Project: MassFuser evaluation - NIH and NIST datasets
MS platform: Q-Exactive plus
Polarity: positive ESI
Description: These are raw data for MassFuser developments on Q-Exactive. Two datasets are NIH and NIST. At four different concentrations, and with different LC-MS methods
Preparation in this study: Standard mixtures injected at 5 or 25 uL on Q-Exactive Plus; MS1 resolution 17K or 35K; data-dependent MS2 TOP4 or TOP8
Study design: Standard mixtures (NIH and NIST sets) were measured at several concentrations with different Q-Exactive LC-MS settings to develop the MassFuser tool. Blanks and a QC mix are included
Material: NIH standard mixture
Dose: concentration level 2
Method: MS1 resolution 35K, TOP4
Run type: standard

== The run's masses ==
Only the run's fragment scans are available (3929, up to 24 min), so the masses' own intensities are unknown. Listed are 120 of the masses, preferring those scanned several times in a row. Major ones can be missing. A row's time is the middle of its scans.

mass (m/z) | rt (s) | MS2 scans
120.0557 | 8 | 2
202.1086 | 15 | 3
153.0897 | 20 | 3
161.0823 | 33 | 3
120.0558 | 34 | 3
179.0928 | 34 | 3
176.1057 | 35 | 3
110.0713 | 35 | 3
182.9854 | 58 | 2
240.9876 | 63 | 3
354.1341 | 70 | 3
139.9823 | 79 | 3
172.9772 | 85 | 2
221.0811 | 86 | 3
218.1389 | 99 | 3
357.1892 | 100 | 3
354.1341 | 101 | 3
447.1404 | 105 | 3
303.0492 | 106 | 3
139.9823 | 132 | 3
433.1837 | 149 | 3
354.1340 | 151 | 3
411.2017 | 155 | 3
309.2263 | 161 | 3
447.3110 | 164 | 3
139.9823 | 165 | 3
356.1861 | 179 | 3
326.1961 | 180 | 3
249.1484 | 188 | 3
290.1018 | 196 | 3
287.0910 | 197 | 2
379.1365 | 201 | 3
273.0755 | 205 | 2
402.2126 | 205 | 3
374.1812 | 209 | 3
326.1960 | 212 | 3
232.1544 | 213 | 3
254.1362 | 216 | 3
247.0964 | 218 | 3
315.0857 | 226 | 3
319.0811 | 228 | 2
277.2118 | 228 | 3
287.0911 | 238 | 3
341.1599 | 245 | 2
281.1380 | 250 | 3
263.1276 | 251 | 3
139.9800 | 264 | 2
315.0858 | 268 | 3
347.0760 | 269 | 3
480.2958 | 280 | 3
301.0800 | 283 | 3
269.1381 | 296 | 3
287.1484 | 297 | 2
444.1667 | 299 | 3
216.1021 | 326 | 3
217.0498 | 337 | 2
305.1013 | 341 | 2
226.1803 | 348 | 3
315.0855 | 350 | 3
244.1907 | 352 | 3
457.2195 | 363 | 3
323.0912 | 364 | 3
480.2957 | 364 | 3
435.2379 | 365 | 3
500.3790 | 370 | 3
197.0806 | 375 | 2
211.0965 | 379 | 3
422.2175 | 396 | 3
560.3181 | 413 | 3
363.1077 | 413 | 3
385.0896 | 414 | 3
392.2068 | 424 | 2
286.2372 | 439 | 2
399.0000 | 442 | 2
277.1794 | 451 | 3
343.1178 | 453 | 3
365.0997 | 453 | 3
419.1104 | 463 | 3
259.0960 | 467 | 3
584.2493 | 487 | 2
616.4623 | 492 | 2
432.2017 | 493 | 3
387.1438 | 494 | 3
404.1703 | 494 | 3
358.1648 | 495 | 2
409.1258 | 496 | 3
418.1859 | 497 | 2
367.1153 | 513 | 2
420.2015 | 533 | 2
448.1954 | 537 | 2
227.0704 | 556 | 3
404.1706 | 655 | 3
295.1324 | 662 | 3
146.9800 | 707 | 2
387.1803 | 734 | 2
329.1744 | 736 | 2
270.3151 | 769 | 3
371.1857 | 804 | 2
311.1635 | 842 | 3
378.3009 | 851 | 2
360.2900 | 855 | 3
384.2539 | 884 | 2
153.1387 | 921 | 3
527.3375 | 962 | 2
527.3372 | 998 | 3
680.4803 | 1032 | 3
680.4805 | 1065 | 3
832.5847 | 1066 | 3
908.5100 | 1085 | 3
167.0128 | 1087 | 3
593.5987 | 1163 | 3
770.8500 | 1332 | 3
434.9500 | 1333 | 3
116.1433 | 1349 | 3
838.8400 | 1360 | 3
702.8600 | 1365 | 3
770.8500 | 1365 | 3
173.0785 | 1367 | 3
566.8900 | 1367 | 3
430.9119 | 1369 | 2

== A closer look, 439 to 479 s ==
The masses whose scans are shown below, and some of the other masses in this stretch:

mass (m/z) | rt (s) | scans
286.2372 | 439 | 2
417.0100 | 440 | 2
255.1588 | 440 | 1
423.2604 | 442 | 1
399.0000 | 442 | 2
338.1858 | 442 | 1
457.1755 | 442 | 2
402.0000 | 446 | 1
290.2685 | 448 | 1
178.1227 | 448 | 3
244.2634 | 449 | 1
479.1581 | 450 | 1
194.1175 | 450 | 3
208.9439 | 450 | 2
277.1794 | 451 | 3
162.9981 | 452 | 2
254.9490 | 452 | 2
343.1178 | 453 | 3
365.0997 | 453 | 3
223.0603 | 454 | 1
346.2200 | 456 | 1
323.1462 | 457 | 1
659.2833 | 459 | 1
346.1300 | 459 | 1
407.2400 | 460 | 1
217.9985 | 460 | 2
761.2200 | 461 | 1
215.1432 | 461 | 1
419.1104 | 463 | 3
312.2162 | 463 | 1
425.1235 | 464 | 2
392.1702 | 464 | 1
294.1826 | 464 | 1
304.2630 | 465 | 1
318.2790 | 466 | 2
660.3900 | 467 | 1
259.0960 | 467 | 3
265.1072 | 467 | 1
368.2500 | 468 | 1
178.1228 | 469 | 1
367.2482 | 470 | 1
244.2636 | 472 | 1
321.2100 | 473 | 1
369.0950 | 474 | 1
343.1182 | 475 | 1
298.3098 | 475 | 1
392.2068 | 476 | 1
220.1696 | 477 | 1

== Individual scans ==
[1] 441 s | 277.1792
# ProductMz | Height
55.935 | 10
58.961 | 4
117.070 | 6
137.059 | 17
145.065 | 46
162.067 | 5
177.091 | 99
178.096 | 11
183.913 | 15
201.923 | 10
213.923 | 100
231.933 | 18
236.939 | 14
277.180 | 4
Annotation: Composition C17H25O3+; not identified further.

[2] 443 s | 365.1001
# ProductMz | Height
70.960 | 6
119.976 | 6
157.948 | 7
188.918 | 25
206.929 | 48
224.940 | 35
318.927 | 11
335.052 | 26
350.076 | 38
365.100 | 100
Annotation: Ion C19H18NaO6+, likely [M+Na]+ of C19H18O6; structure open.

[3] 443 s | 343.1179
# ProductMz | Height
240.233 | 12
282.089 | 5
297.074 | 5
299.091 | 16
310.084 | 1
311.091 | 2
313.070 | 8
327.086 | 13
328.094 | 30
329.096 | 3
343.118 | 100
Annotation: Appears at about the same time as scan 2, and together they fit one molecule, C19H18O6, as [M+Na]+ there and [M+H]+ here. So this ion is probably C19H19O6+.
Possible structures for C19H18O6 [M+H]+ (probability):
11% zapotin, COc1cccc(OC)c1-c1cc(=O)c2c(OC)c(OC)ccc2o1
89% other
Annotated peaks:
282.089 C17H14O4+•
299.091 C17H15O5+ (loss of C2H4O)
311.091 C18H15O5+ (loss of CH4O)
313.070 C17H13O6+ (loss of C2H6)
327.086 C18H15O6+ (loss of CH4)
328.094 C18H16O6+•
343.118 C19H19O6+ precursor

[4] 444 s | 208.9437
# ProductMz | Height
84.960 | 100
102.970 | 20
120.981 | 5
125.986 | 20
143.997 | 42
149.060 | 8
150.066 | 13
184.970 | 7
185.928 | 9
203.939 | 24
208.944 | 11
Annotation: Likely inorganic or metal-containing ion. (p = 0.80)

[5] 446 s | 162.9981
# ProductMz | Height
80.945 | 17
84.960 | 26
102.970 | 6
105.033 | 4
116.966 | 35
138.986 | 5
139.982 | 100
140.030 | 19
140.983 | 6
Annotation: Likely inorganic or metal-containing ion. This scan alone may not settle the call. (p = 0.78)

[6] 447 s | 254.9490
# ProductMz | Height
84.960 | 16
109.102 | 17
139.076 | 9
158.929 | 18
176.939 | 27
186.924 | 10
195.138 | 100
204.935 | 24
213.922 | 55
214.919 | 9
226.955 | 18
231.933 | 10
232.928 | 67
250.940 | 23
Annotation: Likely inorganic or metal-containing ion. (p = 0.80)

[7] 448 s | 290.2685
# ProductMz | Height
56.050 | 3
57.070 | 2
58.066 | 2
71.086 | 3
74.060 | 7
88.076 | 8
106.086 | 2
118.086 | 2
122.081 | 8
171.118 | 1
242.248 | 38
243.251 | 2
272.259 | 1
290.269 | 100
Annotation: Ion C16H36NO3+, likely [M+H]+ of C16H35NO3; structure open. (p = 0.90). Likely class: Organonitrogen compounds.
Possible structures for C16H35NO3 [M+H]+ (probability):
49% N,N-bis(2-hydroxyethyl)dodecan-1-amine oxide, CCCCCCCCCCCC[N+]([O-])(CCO)CCO
51% other
Annotated peaks:
56.050 C3H6N+
57.070 C4H9+
58.066 C3H8N+
71.086 C5H11+
74.060 C3H8NO+
88.076 C4H10NO+
118.086 C5H12NO2+
122.081 C4H12NO3+
242.248 C15H32NO+ (loss of CH4O2)
290.269 C16H36NO3+ precursor

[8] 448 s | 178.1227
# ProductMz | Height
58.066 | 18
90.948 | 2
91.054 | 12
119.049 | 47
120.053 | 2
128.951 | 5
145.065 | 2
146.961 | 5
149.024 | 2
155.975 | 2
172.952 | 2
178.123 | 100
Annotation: Ion C11H16NO+, likely [M]+ of C11H16NO; structure open. This scan alone may not settle the call. (p = 0.82).
Possible structures for C11H16NO [M]+ (probability):
31% (2-formylphenyl)methyl-trimethylazanium, C[N+](C)(C)Cc1ccccc1C=O
12% trimethyl(phenacyl)azanium, C[N+](C)(C)CC(=O)c1ccccc1
11% (3-formylphenyl)methyl-trimethylazanium, C[N+](C)(C)Cc1cccc(C=O)c1
9% (4-formylphenyl)methyl-trimethylazanium, C[N+](C)(C)Cc1ccc(C=O)cc1
37% other
Annotated peaks:
58.066 C3H8N+
91.054 C7H7+ (loss of C4H9NO)
119.049 C8H7O+ (loss of C3H9N)
178.123 C11H16NO+ precursor

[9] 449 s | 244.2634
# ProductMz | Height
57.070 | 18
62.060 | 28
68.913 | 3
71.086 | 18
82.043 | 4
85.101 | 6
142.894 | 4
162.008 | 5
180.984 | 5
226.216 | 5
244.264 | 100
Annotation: Ion C15H34NO+, likely [M+H]+ of C15H33NO; structure open. (p = 0.96).
Possible structures for C15H33NO [M+H]+ (probability):
15% 2-(tridecan-2-ylamino)ethanol, CCCCCCCCCCCC(C)NCCO
85% other
Annotated peaks:
57.070 C4H9+
62.060 C2H8NO+
71.086 C5H11+
85.101 C6H13+
244.264 C15H34NO+ precursor

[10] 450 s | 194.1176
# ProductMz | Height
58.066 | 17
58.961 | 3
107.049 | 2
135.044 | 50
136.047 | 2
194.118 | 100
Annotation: [M]+ of C11H16NO2; best candidate, uncertain: (4-carboxyphenyl)methyl-trimethylazanium, C[N+](C)(C)Cc1ccc(C(=O)O)cc1. (p = 0.57).
Possible structures for C11H16NO2 [M]+ (probability):
57% (4-carboxyphenyl)methyl-trimethylazanium, C[N+](C)(C)Cc1ccc(C(=O)O)cc1
6% (3-carboxyphenyl)methyl-trimethylazanium, C[N+](C)(C)Cc1cccc(C(=O)O)c1
37% other
Annotated peaks:
58.066 C3H8N+
107.049 C7H7O+ (loss of C4H9NO)
135.044 C8H7O2+ (loss of C3H9N)
194.118 C11H16NO2+ precursor

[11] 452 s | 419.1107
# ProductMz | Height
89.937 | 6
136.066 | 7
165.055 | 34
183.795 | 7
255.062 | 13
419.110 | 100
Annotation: [M+Na]+ of C22H20O7; best candidate, uncertain: CC=CC1=CC2=CC(=O)C(C)(OC(=O)c3c(C)cc(O)cc3OC)C(=O)C2=CO1. (p = 0.62). Likely class: Azaphilones.
Possible structures for C22H20O7 [M+Na]+ (probability):
62% CC=CC1=CC2=CC(=O)C(C)(OC(=O)c3c(C)cc(O)cc3OC)C(=O)C2=CO1
4% CC=CC1=CC2=CC(=O)C(C)(OC(=O)c3c(OC)cccc3OC)C(=O)C2=CO1 (in silico)
34% other
Annotated peaks:
165.055 C9H9O3+
255.062 C13H12NaO4+
419.110 C22H20NaO7+ precursor

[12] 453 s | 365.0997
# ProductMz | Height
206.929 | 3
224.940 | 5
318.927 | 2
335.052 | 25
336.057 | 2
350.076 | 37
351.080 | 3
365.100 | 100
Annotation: Composition C19H18NaO6+; not identified further. Another ion of the same compound would help confirm this. (p = 0.92).
Annotated peaks:
335.052 C17H12NaO6+ (loss of C2H6)
350.076 C18H15NaO6+•
365.100 C19H18NaO6+ precursor

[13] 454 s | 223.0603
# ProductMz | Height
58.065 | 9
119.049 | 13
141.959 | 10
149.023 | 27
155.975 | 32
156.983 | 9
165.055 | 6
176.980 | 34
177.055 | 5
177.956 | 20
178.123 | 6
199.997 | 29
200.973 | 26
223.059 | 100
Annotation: Best ion formula, uncertain: C11H11O5+. The call may need more than this one scan.

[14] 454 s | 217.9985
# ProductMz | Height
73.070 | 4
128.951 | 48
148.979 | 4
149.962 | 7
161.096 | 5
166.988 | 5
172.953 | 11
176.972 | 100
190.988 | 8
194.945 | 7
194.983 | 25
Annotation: Likely inorganic or metal-containing ion. (p = 0.80)

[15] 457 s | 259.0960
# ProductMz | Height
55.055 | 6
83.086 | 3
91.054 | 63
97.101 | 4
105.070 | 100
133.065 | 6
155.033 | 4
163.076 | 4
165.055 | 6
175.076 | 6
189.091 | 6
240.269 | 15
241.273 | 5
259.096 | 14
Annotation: [M+H]+ of C15H14O4, probably 2',4',6'-Trihydroxydihydrochalcone, O=C(CCc1ccccc1)c1c(O)cc(O)cc1O. (p = 0.76).
Possible structures for C15H14O4 [M+H]+ (probability):
76% 2',4',6'-Trihydroxydihydrochalcone, O=C(CCc1ccccc1)c1c(O)cc(O)cc1O
3% O=C(C=C1C=C(O)C=C(O)O1)CCc1ccccc1 (in silico)
21% other
Annotated peaks:
55.055 C4H7+
91.054 C7H7+ benzyl/tropylium
105.070 C8H9+ (piece *CCc1ccccc1)
133.065 C9H9O+ (piece *C(=O)CCc1ccccc1)
163.076 C10H11O2+ (loss of C5H4O2)
165.055 C9H9O3+ (loss of C6H6O)
175.076 C11H11O2+ (loss of C4H4O2)
189.091 C12H13O2+ (loss of C3H2O2)
259.096 C15H15O4+ precursor

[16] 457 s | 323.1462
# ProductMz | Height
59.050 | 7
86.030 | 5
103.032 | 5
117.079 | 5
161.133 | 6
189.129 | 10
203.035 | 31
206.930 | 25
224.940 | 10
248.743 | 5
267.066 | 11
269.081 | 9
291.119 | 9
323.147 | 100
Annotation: Best ion formula, uncertain: C15H24NaO6+. This scan alone may not settle the call.

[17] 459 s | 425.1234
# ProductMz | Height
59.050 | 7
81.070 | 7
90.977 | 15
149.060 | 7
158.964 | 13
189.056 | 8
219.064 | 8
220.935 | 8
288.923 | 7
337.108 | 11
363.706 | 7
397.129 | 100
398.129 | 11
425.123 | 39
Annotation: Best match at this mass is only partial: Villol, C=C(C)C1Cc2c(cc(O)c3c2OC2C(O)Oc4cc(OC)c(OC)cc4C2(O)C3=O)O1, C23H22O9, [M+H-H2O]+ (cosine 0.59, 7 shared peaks). Losses from the precursor: CO to 397.129. Small ions: 81.070 C6H9+, 59.050 C3H7O+.

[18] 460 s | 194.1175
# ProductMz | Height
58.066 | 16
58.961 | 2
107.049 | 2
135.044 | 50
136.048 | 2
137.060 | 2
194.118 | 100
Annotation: [M]+ of C11H16NO2; best candidate, uncertain: (4-carboxyphenyl)methyl-trimethylazanium, C[N+](C)(C)Cc1ccc(C(=O)O)cc1. (p = 0.57).
Possible structures for C11H16NO2 [M]+ (probability):
57% (4-carboxyphenyl)methyl-trimethylazanium, C[N+](C)(C)Cc1ccc(C(=O)O)cc1
6% (3-carboxyphenyl)methyl-trimethylazanium, C[N+](C)(C)Cc1cccc(C(=O)O)c1
37% other
Annotated peaks:
58.066 C3H8N+
107.049 C7H7O+ (loss of C4H9NO)
135.044 C8H7O2+ (loss of C3H9N)
194.118 C11H16NO2+ precursor

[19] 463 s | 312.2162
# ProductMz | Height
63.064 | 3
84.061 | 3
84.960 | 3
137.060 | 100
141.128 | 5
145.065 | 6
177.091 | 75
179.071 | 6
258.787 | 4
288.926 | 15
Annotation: [M+NH4]+ of C17H26O4; best candidate, uncertain: 6-Gingerol, CCCCCC(O)CC(=O)CCc1ccc(O)c(OC)c1. (p = 0.53). Likely class: Phenols.
Possible structures for C17H26O4 [M+NH4]+ (probability):
63% 6-Gingerol, CCCCCC(O)CC(=O)CCc1ccc(O)c(OC)c1
5% 4-hydroxy-3-[(4-hydroxy-3-methoxyphenyl)methyl]nonan-2-one, CCCCCC(O)C(Cc1ccc(O)c(OC)c1)C(C)=O
32% other
Annotated peaks:
137.060 C8H9O2+
141.128 C9H17O+
145.065 C10H9O+

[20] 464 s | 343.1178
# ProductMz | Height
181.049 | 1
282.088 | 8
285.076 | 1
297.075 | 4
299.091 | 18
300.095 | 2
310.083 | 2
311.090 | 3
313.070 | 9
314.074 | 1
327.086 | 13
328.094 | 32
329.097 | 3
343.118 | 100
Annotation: This mass peaks at the same time as that of scan 2, and the two masses fit one molecule, C19H18O6, as [M+Na]+ there and [M+H]+ here. That would make the ion C19H19O6+.
Annotated peaks:
282.088 C17H14O4+•
297.075 C17H13O5+ (loss of C2H6O)
299.091 C17H15O5+ (loss of C2H4O)
311.090 C18H15O5+ (loss of CH4O)
313.070 C17H13O6+ (loss of C2H6)
327.086 C18H15O6+ (loss of CH4)
328.094 C18H16O6+•
343.118 C19H19O6+ precursor

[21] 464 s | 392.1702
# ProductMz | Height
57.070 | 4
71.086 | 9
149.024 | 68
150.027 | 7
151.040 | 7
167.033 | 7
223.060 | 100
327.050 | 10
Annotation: Candidate ion formulas, none certain: C20H26NO7+, score 0.86. If right, neutral C20H22O7, [M+NH4]+. Under C20H26NO7+: fragment formulas: 223.060 C11H11O5+, 167.033 C8H7O4+, 151.040 C8H7O3+, 149.024 C8H5O3+, 71.086 C5H11+, 57.070 C4H9+.

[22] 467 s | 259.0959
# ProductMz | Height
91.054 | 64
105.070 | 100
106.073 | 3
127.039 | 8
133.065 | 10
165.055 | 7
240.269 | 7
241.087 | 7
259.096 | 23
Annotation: Formula C15H14O4, ion [M+H]+. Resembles 2',4',6'-Trihydroxydihydrochalcone (O=C(CCc1ccccc1)c1c(O)cc(O)cc1O) but not peak for peak; possibly an isomer. (Phenylpropanoids and polyketides / Linear 1,3-diarylpropanoids).
Annotated peaks:
91.054 C7H7+
105.070 C8H9+
127.039 C6H7O3+
133.065 C9H9O+
241.087 C15H13O3+ (loss of H2O)
259.096 C15H15O4+ precursor

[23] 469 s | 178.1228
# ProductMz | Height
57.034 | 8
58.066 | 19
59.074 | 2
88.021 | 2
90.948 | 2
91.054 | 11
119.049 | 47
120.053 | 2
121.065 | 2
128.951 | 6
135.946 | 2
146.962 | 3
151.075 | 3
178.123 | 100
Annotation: Composition C11H16NO+; not identified further. (p = 1.00).
Possible structures for C11H16NO [M]+ (probability):
34% (3-formylphenyl)methyl-trimethylazanium, C[N+](C)(C)Cc1cccc(C=O)c1
27% (2-formylphenyl)methyl-trimethylazanium, C[N+](C)(C)Cc1ccccc1C=O
16% trimethyl(phenacyl)azanium, C[N+](C)(C)CC(=O)c1ccccc1
4% (4-formylphenyl)methyl-trimethylazanium, C[N+](C)(C)Cc1ccc(C=O)cc1
19% other
Annotated peaks:
57.034 C3H5O+
58.066 C3H8N+
91.054 C7H7+ (loss of C4H9NO)
119.049 C8H7O+ (loss of C3H9N)
121.065 C8H9O+ (loss of C3H7N)
178.123 C11H16NO+ precursor

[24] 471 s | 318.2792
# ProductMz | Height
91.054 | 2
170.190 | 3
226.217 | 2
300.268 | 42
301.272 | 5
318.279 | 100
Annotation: Formula C21H35NO, ion [M+H]+. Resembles Preussin (CCCCCCCCCC1CC(O)C(Cc2ccccc2)N1C) but not peak for peak; possibly an isomer. (Organic nitrogen compounds / Organonitrogen compounds).
Annotated peaks:
91.054 C7H7+
170.190 C11H24N+
226.217 C14H28NO+ (loss of C7H8)
300.268 C21H34N+ (loss of H2O)
318.279 C21H36NO+ precursor

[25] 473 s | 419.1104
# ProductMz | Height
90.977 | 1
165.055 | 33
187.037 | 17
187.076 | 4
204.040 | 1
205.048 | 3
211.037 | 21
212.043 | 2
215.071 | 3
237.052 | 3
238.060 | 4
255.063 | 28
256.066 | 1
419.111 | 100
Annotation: Composition C22H20NaO7+; not identified further. (p = 0.98). Likely class: Azaphilones.
Annotated peaks:
165.055 C9H9O3+
187.037 C9H8NaO3+
187.076 C12H11O2+
205.048 C9H10NaO4+
211.037 C11H8NaO3+
215.071 C13H11O3+
237.052 C13H10NaO3+
238.060 C13H11NaO3+•
255.063 C13H12NaO4+
419.111 C22H20NaO7+ precursor

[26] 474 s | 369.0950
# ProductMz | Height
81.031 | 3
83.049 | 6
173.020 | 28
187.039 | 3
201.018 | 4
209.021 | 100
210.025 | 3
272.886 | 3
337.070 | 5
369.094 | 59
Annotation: Ion C18H18NaO7+, likely [M+Na]+ of C18H18O7; structure open. (p = 0.81).
Annotated peaks:
83.049 C5H7O+
173.020 C8H6NaO3+
209.021 C11H6NaO3+
369.094 C18H18NaO7+ precursor

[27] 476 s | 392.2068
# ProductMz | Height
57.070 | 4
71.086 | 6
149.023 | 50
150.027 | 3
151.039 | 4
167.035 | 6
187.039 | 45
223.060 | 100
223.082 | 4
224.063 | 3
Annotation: Best ion formula, uncertain: C21H30NO6+. The call may need more than this one scan. (p = 0.60).
Annotated peaks:
57.070 C4H9+
71.086 C5H11+
149.023 C8H5O3+
151.039 C8H7O3+
167.035 C8H7O4+
187.039 C11H7O3+
223.060 C11H11O5+

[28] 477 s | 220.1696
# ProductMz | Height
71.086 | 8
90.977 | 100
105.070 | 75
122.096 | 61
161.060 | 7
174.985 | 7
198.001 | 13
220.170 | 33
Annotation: Ion C14H22NO+, likely [M+H]+ of C14H21NO; structure open. (p = 0.95).
Possible structures for C14H21NO [M+H]+ (probability):
31% Phenylethylamide 219.2, CCCCCC(=O)NCCc1ccccc1
69% other
Annotated peaks:
71.086 C5H11+
105.070 C8H9+
122.096 C8H12N+ (loss of C6H10O)
220.170 C14H22NO+ precursor

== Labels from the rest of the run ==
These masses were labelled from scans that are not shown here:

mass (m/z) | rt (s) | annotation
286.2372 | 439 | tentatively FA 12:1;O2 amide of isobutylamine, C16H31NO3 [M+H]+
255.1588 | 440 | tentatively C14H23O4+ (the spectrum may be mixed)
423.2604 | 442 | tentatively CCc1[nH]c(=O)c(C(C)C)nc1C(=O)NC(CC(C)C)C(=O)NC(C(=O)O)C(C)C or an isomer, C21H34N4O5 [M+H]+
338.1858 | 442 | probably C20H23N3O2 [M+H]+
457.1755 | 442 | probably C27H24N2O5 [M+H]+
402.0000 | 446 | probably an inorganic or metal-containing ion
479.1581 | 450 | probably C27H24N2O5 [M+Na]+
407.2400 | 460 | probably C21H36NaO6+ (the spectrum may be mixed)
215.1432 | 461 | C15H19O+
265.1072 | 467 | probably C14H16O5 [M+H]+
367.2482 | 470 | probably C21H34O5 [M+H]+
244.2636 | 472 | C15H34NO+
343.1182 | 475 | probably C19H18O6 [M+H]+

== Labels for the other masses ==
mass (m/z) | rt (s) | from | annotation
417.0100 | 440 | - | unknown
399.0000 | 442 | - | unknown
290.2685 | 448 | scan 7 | probably C16H35NO3 [M+H]+
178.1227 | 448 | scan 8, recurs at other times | probably C11H16NO [M]+ (perhaps background, or a peak's tail)
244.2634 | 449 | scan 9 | probably C15H33NO [M+H]+
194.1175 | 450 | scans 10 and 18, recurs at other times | tentatively (4-carboxyphenyl)methyl-trimethylazanium, C11H16NO2 [M]+, usually a lab contaminant (perhaps background, or a peak's tail)
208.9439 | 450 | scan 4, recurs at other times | probably an inorganic or metal-containing ion (perhaps background, or a peak's tail)
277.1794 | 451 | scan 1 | probably C17H25O3+
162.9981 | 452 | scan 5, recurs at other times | probably an inorganic or metal-containing ion (perhaps background, or a peak's tail)
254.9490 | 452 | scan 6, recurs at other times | probably an inorganic or metal-containing ion (perhaps background, or a peak's tail)
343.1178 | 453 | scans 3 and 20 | probably C19H18O6 [M+H]+
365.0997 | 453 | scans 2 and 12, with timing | probably [M+Na]+ of the molecule that gives 343.1178 (C19H18O6)
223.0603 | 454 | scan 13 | tentatively C11H11O5+
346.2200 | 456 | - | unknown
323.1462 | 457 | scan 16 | tentatively C15H24NaO6+
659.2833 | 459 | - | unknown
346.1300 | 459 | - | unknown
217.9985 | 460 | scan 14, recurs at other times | probably an inorganic or metal-containing ion (perhaps background, or a peak's tail)
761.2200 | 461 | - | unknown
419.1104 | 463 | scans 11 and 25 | tentatively CC=CC1=CC2=CC(=O)C(C)(OC(=O)c3c(C)cc(O)cc3OC)C(=O)C2=CO1, C22H20O7 [M+Na]+
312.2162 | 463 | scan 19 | tentatively 6-Gingerol, C17H26O4 [M+NH4]+
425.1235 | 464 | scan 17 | unknown
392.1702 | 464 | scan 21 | unknown
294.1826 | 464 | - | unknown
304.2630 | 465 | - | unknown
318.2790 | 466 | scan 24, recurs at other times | tentatively Preussin or an isomer, C21H35NO [M+H]+ (perhaps background, or a peak's tail)
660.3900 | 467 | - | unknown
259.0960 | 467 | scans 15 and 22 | likely 2',4',6'-Trihydroxydihydrochalcone, C15H14O4 [M+H]+
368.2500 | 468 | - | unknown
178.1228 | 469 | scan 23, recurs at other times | C11H16NO+ (perhaps background, or a peak's tail)
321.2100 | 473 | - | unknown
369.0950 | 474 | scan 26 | probably C18H18O7 [M+Na]+
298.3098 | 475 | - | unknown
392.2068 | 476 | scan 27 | tentatively C21H30NO6+
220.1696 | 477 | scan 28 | probably C14H21NO [M+H]+

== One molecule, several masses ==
- At 453 s, 2 masses probably come from one molecule, C19H18O6: 343.1178 [M+H]+ and 365.0997 [M+Na]+.